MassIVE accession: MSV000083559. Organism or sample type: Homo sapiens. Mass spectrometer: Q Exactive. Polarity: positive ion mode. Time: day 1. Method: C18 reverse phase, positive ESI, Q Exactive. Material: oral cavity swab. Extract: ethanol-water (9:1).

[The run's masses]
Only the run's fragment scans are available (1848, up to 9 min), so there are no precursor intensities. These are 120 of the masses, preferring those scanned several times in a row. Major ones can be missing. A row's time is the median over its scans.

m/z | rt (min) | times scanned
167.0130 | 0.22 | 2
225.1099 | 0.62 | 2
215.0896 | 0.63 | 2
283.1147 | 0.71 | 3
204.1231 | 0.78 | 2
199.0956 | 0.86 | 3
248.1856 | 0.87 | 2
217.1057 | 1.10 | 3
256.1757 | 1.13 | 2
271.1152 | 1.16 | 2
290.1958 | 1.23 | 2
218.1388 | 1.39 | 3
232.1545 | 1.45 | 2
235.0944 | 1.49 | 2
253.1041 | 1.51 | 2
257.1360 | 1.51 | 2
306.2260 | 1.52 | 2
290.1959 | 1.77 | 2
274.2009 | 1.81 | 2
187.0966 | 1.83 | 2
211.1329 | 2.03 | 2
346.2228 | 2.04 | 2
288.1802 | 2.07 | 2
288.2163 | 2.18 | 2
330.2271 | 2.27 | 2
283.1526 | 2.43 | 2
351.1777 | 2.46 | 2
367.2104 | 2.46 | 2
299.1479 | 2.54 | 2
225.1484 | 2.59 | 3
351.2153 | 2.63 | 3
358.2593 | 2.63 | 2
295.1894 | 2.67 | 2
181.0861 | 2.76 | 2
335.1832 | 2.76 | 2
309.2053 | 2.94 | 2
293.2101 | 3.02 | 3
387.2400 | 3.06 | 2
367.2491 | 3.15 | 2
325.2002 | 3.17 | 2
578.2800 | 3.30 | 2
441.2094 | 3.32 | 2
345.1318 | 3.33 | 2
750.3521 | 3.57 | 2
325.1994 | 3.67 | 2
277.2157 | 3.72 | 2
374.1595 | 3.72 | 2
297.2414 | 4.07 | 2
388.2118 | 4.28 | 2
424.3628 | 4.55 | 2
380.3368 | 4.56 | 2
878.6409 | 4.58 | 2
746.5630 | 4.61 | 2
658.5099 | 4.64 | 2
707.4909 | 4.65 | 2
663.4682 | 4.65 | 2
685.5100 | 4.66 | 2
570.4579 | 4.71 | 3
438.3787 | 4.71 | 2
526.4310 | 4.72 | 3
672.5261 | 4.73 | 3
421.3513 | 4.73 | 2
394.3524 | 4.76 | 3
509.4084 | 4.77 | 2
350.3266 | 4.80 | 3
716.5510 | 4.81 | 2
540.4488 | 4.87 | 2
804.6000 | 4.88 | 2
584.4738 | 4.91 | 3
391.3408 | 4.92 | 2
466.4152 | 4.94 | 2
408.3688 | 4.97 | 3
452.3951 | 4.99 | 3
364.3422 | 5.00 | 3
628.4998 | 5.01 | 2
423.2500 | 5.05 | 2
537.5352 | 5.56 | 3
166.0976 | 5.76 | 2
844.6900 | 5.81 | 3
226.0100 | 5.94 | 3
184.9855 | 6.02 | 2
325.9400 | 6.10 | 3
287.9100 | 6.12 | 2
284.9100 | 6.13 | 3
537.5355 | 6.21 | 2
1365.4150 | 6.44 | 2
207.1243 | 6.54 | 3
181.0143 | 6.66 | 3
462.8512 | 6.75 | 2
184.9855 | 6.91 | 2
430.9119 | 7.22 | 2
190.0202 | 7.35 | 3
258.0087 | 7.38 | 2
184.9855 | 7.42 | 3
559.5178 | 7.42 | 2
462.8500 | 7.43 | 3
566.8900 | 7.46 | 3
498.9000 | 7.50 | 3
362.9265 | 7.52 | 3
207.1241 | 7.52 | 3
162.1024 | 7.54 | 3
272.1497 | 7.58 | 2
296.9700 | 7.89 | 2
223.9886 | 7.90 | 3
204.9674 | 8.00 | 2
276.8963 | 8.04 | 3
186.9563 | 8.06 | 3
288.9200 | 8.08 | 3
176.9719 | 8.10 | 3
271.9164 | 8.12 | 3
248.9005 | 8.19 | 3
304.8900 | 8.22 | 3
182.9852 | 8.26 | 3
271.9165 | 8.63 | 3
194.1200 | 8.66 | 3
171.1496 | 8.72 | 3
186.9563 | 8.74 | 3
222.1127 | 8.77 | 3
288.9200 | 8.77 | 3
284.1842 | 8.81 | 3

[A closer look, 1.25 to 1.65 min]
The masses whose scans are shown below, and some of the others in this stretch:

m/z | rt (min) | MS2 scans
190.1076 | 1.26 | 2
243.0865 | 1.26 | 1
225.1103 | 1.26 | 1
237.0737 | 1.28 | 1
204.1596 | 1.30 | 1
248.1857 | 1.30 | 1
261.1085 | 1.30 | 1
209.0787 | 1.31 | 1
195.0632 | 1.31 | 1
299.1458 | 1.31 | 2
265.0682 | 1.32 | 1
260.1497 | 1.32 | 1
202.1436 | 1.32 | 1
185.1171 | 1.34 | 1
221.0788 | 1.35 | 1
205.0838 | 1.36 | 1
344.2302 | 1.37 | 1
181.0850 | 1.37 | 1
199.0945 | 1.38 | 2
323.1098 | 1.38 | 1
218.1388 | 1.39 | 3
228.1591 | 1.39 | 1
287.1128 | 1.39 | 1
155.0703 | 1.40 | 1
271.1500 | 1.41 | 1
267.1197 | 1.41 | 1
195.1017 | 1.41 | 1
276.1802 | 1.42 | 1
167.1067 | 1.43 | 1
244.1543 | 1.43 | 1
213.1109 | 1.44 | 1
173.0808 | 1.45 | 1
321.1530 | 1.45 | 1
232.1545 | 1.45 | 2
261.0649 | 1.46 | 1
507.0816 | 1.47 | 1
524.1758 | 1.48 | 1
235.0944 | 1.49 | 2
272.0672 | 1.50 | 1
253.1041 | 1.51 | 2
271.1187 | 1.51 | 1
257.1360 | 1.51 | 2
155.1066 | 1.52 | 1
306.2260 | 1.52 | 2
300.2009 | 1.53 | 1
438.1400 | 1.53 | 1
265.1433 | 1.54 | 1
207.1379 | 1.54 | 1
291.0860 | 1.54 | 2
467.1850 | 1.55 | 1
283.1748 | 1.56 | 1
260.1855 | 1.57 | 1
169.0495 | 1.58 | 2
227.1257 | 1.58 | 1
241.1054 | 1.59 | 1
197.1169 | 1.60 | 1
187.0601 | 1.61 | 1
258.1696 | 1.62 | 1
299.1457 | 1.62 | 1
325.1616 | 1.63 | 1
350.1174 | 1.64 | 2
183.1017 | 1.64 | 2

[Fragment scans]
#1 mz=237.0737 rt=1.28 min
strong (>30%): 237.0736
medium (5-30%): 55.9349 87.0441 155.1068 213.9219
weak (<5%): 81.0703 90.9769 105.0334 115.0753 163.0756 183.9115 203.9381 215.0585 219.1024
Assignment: Tentative composition C10H14NaO5+. A better scan would help confirm this.

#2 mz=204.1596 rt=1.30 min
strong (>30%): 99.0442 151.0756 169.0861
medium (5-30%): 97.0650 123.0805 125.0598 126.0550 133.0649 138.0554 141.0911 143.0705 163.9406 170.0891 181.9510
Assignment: Tentative composition C10H22NO3+. Much of the strong signal is not assigned to this ion.

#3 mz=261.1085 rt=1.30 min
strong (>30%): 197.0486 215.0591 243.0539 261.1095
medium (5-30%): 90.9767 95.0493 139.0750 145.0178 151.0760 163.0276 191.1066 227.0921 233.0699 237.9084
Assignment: Tentative composition C13H18NaO4+. A better scan would help confirm this. Much of the strong signal is not assigned to this ion.

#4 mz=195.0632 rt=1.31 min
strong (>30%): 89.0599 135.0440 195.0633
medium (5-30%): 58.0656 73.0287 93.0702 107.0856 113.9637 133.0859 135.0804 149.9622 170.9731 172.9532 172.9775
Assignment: Tentative composition C8H12NaO4+. A better scan would help confirm this. Confidence 0.76.
Annotated peaks:
  73.0287: C3H5O2+
  89.0599: C4H9O2+
  93.0702: C7H9+
  135.0440: C8H7O2+
  195.0633: precursor

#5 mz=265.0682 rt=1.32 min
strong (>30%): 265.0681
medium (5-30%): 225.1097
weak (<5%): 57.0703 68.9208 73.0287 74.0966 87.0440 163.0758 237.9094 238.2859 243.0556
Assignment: Tentative composition C11H14NaO6+. A better scan would help confirm this.

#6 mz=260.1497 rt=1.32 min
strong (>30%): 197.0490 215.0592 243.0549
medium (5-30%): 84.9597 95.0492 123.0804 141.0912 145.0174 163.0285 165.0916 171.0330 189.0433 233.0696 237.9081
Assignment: Tentative composition C12H22NO5+. A better scan would help confirm this. Much of the strong signal is not assigned to this ion.

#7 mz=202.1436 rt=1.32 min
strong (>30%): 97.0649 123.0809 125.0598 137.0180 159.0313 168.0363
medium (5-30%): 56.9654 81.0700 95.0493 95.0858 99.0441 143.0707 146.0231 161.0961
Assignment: Ion C10H20NO3+, likely [M+NH4]+ of C10H16O3; structure open.

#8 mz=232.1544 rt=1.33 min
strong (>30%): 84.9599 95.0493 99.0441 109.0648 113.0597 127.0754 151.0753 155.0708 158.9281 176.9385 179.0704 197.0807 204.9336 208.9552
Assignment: Ion C11H22NO4+, likely [M+NH4]+ of C11H18O4; structure open. Confidence 0.90.
Annotated peaks:
  95.0493: C6H7O+
  99.0441: C5H7O2+
  109.0648: C7H9O+
  113.0597: C6H9O2+
  127.0754: C7H11O2+
  151.0753: C9H11O2+
  155.0708: C8H11O3+

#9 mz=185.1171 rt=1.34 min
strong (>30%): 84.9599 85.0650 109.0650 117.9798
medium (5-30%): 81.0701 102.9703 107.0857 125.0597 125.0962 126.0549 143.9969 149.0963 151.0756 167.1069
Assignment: Ion C10H17O3+, likely [M+H]+ of C10H16O3; structure open. Confidence 0.84.
Annotated peaks:
  81.0701: C6H9+
  85.0650: C5H9O+
  107.0857: C8H11+ (loss of C2H6O3)
  109.0650: C7H9O+ (loss of C3H8O2)
  125.0597: C7H9O2+ (loss of C3H8O)
  125.0962: C8H13O+ (loss of C2H4O2)
  149.0963: C10H13O+ (loss of 2 H2O)
  151.0756: C9H11O2+
  167.1069: C10H15O2+ (loss of H2O)

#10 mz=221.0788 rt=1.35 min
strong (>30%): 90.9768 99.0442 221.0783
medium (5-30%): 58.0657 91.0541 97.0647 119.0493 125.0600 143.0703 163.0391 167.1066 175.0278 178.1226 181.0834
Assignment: Ion C10H14NaO4+, likely [M+Na]+ of C10H14O4; structure open. A better scan would help confirm this. Confidence 0.70.
Structure candidates for C10H14O4 [M+Na]+, most likely first:
  Guaifenesin, COc1ccccc1OCC(O)CO 0.14
  not listed 0.86
Annotated peaks:
  91.0541: C7H7+
  97.0647: C6H9O+
  99.0442: C5H7O2+
  119.0493: C8H7O+
  125.0600: C7H9O2+ (loss of C3H5NaO2)
  143.0703: C7H11O3+ (loss of C3H3NaO)
  221.0783: precursor

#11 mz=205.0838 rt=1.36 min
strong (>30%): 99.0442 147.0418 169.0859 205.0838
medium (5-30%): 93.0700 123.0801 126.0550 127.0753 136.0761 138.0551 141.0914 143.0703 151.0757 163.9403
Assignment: Tentative composition C10H14NaO3+. Confidence 0.65.
Structure candidates for C10H14O3 [M+Na]+, most likely first:
  2,2,6-trimethyl-7,7a-dihydro-3aH-1,3-benzodioxol-4-one, CC1=CC(=O)C2OC(C)(C)OC2C1 0.05
  2,2-dimethyl-4,4a,8,8a-tetrahydro-1,3-benzodioxin-5-one, CC1(C)OCC2C(=O)C=CCC2O1 0.04
  2,2,3a-trimethyl-4,7a-dihydro-1,3-benzodioxol-5-one, CC1(C)OC2C=CC(=O)CC2(C)O1 0.03
  not listed 0.88
Annotated peaks:
  93.0700: C7H9+
  99.0442: C5H7O2+
  123.0801: C8H11O+ (loss of C2H3NaO2)
  127.0753: C7H11O2+ (loss of C3H3NaO)
  141.0914: C8H13O2+ (loss of C2HNaO)
  143.0703: C7H11O3+ (loss of C3H3Na)
  147.0418: C7H8NaO2+ (loss of C3H6O)
  151.0757: C9H11O2+ (loss of CH3NaO)
  169.0859: C9H13O3+ (loss of CHNa)
  205.0838: precursor

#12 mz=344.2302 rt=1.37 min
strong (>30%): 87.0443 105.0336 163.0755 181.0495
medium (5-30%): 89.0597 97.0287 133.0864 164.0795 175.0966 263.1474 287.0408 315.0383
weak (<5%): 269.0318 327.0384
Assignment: Likely heptaethylene glycol, OCCOCCOCCOCCOCCOCCOCCO (C14H30O8, [M+NH4]+). Confidence 0.72.
Structure candidates for C14H30O8 [M+NH4]+, most likely first:
  heptaethylene glycol, OCCOCCOCCOCCOCCOCCOCCO 0.72
  not listed 0.28
Annotated peaks:
  87.0443: C4H7O2+
  89.0597: C4H9O2+ (piece *CCOCCO)
  97.0287: C5H5O2+
  105.0336: C7H5O+
  133.0864: C6H13O3+ (piece *CCOCCOCCO)
  163.0755: C10H11O2+
  175.0966: C8H15O4+
  263.1474: C12H23O6+

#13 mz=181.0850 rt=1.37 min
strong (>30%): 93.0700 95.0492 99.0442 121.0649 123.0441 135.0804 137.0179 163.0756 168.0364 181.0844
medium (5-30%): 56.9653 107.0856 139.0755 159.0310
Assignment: Losses from the precursor: H2O to 163.0756, C2H2O to 139.0755, CH2O2 to 135.0804, C2H4O2 to 121.0649. Low-mass fragments fit 107.0856 C8H11+, 93.0700 C7H9+. No formula scored well. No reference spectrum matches.

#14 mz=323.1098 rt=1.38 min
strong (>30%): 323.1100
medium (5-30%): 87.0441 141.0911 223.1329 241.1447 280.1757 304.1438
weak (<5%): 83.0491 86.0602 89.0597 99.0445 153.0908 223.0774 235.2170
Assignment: Low-mass fragments fit 99.0445 C5H7O2+, 89.0597 C4H9O2+, 87.0441 C4H7O2+, 86.0602 C4H8NO+. No formula scored well. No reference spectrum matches.

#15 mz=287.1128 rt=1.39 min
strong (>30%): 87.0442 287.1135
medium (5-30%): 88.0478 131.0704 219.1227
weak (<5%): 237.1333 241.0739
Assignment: Ranked ion formulas (unconfirmed): C14H15N4O3+, score 0.53; C13H19O7+, score 0.28. The first would be C14H14N4O3 as [M+H]+. Assuming C14H15N4O3+: fragment formulas: 131.0704 C6H11O3+, 87.0442 C4H7O2+. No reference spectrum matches.

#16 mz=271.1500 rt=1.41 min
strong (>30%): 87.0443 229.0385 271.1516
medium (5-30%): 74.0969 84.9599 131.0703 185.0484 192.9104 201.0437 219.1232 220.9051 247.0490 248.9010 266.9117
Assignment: Low-mass fragments fit 87.0443 C4H7O2+, 74.0969 C4H12N+. No formula scored well. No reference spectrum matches.

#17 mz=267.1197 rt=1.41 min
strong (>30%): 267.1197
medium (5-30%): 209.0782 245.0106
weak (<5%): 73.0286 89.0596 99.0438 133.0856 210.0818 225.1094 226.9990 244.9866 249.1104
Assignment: Tentative composition C12H20NaO5+. A better scan would help confirm this. Confidence 0.76.
Annotated peaks:
  73.0286: C3H5O2+
  89.0596: C4H9O2+
  99.0438: C5H7O2+
  133.0856: C6H13O3+
  209.0782: C9H14NaO4+ (loss of C3H6O)
  225.1094: C10H18NaO4+ (loss of C2H2O)
  249.1104: C12H18NaO4+ (loss of H2O)
  267.1197: precursor

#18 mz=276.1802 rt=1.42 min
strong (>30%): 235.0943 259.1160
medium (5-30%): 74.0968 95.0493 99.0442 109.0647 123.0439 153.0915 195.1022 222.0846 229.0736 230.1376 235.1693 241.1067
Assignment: The ion is C13H26NO5+. A better scan would help confirm this. Much of the strong signal is not assigned to this ion.

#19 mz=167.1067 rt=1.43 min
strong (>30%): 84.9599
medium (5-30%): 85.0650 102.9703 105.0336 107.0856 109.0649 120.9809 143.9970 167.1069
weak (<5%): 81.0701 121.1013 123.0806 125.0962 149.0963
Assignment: Ion C10H15O2+, likely [M+H]+ of C10H14O2; structure open. Much of the strong signal is not assigned to this ion.

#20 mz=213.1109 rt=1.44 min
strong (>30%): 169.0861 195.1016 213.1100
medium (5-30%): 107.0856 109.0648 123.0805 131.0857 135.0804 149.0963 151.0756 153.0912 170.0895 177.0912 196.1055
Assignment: Losses from the precursor: H2O to 195.1016, 2 H2O to 177.0912, C2H4O2 to 153.0912. Ranked ion formulas (unconfirmed): C11H17O4+, score 0.89. Assuming C11H17O4+: assigned ions: 195.1016 C11H15O3+, 177.0912 C11H13O2+, 169.0861 C9H13O3+, 153.0912 C9H13O2+, 151.0756 C9H11O2+, 149.0963 C10H13O+, 135.0804 C9H11O+, 131.0857 C10H11+, 123.0805 C8H11O+, 109.0648 C7H9O+, 107.0856 C8H11+. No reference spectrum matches. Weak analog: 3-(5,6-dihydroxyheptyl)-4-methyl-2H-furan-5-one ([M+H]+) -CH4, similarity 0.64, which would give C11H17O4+.

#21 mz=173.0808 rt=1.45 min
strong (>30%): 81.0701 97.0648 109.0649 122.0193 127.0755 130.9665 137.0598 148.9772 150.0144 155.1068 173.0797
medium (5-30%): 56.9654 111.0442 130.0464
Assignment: The ion is C8H13O4+.

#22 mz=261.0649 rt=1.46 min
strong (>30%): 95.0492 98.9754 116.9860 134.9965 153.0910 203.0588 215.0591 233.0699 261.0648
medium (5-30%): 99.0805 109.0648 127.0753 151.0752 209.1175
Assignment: Probably not a sample metabolite as such: calcium adduct ion, CaC9H17O6+. Confidence 0.55.

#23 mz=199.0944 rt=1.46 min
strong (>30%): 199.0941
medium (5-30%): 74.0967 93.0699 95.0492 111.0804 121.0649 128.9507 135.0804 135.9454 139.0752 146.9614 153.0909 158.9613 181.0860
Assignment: No formula scored well. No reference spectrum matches.

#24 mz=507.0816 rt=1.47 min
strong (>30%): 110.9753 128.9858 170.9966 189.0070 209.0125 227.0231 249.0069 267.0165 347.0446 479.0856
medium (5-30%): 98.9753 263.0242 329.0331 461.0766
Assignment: Likely metal adduct ion. Confidence 0.75.

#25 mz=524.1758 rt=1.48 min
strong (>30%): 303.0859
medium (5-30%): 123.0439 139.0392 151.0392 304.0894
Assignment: Ion C24H30NO12+, likely [M+NH4]+ of C24H26O12; structure open. Confidence 0.89.
Annotated peaks:
  123.0439: C7H7O2+
  139.0392: C7H7O3+
  151.0392: C8H7O3+
  303.0859: C16H15O6+

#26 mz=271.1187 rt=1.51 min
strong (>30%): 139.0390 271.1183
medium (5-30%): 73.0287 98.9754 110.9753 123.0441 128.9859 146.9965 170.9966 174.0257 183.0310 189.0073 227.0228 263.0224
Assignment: Tentative composition C13H19O6+. A better scan would help confirm this. Confidence 0.66.
Structure candidates for C13H18O6 [M+H]+, most likely first:
  COC(=O)C1=COC(C)C(C=O)C1CC1OCCO1 0.19
  not listed 0.81
Annotated peaks:
  73.0287: C3H5O2+
  123.0441: C7H7O2+
  139.0390: C7H7O3+
  271.1183: precursor

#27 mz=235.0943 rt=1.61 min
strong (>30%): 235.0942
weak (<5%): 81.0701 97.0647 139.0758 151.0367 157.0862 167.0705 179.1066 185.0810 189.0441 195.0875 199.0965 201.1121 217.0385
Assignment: Ion C11H16NaO4+, likely [M+Na]+ of C11H16O4; structure open. Confidence 0.92.
Annotated peaks:
  81.0701: C6H9+
  97.0647: C6H9O+
  139.0758: C8H11O2+ (loss of C3H5NaO2)
  151.0367: C6H8NaO3+ (loss of C5H8O)
  157.0862: C8H13O3+ (loss of C3H3NaO)
  167.0705: C9H11O3+ (loss of C2H5NaO)
  185.0810: C9H13O4+ (loss of C2H3Na)
  199.0965: C10H15O4+ (loss of CHNa)
  235.0942: precursor

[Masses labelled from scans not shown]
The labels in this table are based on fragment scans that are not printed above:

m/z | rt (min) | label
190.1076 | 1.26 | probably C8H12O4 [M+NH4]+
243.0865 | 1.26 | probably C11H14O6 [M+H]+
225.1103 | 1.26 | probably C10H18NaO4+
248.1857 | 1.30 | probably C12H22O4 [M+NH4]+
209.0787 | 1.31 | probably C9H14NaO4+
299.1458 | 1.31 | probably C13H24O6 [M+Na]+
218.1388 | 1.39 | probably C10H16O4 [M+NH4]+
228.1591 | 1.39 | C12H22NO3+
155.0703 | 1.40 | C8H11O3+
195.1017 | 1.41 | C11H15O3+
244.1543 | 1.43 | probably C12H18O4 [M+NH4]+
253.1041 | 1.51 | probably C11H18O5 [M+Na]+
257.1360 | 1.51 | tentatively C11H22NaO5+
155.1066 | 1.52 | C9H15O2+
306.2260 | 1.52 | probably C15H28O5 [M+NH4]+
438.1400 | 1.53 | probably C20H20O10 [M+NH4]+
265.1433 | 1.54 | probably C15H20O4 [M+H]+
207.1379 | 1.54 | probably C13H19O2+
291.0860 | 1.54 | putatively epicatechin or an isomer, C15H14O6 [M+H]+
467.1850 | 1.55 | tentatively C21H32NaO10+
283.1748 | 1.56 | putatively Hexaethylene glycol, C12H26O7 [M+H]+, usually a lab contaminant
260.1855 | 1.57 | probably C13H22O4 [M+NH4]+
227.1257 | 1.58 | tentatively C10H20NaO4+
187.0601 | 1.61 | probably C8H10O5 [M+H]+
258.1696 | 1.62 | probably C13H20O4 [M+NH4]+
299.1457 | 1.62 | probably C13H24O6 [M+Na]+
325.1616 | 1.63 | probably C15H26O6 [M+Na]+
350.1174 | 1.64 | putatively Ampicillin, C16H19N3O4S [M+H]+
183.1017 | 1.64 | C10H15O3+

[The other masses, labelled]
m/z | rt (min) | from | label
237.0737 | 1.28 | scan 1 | tentatively C10H14NaO5+
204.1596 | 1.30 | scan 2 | tentatively C10H22NO3+ (the spectrum may be mixed)
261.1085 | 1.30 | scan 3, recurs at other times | tentatively C13H18NaO4+ (the spectrum may be mixed) (perhaps background, or a peak's tail)
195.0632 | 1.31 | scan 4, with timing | probably [M+Na]+ of the molecule that gives 190.1076 (C8H12O4)
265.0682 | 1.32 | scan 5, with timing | probably [M+Na]+ of the molecule that gives 243.0865 (C11H14O6)
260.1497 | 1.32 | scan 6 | tentatively C12H22NO5+ (the spectrum may be mixed)
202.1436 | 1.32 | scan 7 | probably C10H16O3 [M+NH4]+
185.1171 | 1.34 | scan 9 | probably C10H16O3 [M+H]+
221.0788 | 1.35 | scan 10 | probably C10H14O4 [M+Na]+
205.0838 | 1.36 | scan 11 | tentatively C10H14NaO3+
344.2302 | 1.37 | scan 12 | likely heptaethylene glycol, C14H30O8 [M+NH4]+, usually a lab contaminant
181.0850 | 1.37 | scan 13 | no label
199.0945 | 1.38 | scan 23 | no label
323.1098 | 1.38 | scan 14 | no label
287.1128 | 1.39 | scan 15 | no label
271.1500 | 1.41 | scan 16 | no label
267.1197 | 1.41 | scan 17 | tentatively C12H20NaO5+
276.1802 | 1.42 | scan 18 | probably C13H26NO5+ (the spectrum may be mixed)
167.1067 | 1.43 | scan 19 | probably C10H14O2 [M+H]+ (the spectrum may be mixed)
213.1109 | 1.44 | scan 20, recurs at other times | no label (perhaps background, or a peak's tail)
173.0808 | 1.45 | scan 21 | probably C8H13O4+
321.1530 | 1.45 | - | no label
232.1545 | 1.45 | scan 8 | probably C11H18O4 [M+NH4]+
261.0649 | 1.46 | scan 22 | probably a calcium adduct ion
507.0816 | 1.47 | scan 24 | probably a metal adduct ion
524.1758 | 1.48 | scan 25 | probably C24H26O12 [M+NH4]+
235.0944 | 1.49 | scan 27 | probably C11H16O4 [M+Na]+
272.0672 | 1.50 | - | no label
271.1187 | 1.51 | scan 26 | tentatively C13H19O6+
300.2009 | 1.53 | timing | probably [M+NH4]+ of the molecule that gives 283.1748 (putatively Hexaethylene glycol), usually a lab contaminant
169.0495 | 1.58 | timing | probably [M+H-H2O]+ of the molecule that gives 187.0601 (C8H10O5)
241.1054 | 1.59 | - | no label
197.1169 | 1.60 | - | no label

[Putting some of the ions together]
- At 1.26 min, 2 masses probably come from one molecule, C8H12O4: 190.1076 [M+NH4]+ and 195.0632 [M+Na]+.
- At 1.26 min, 2 masses probably come from one molecule, C11H14O6: 243.0865 [M+H]+ and 265.0682 [M+Na]+.
- At 1.56 min, 2 masses probably come from one molecule, putatively Hexaethylene glycol (C12H26O7), usually a lab contaminant: 283.1748 [M+H]+ and 300.2009 [M+NH4]+.
- At 1.61 min, 2 masses probably come from one molecule, C8H10O5: 187.0601 [M+H]+ and 169.0495 [M+H-H2O]+.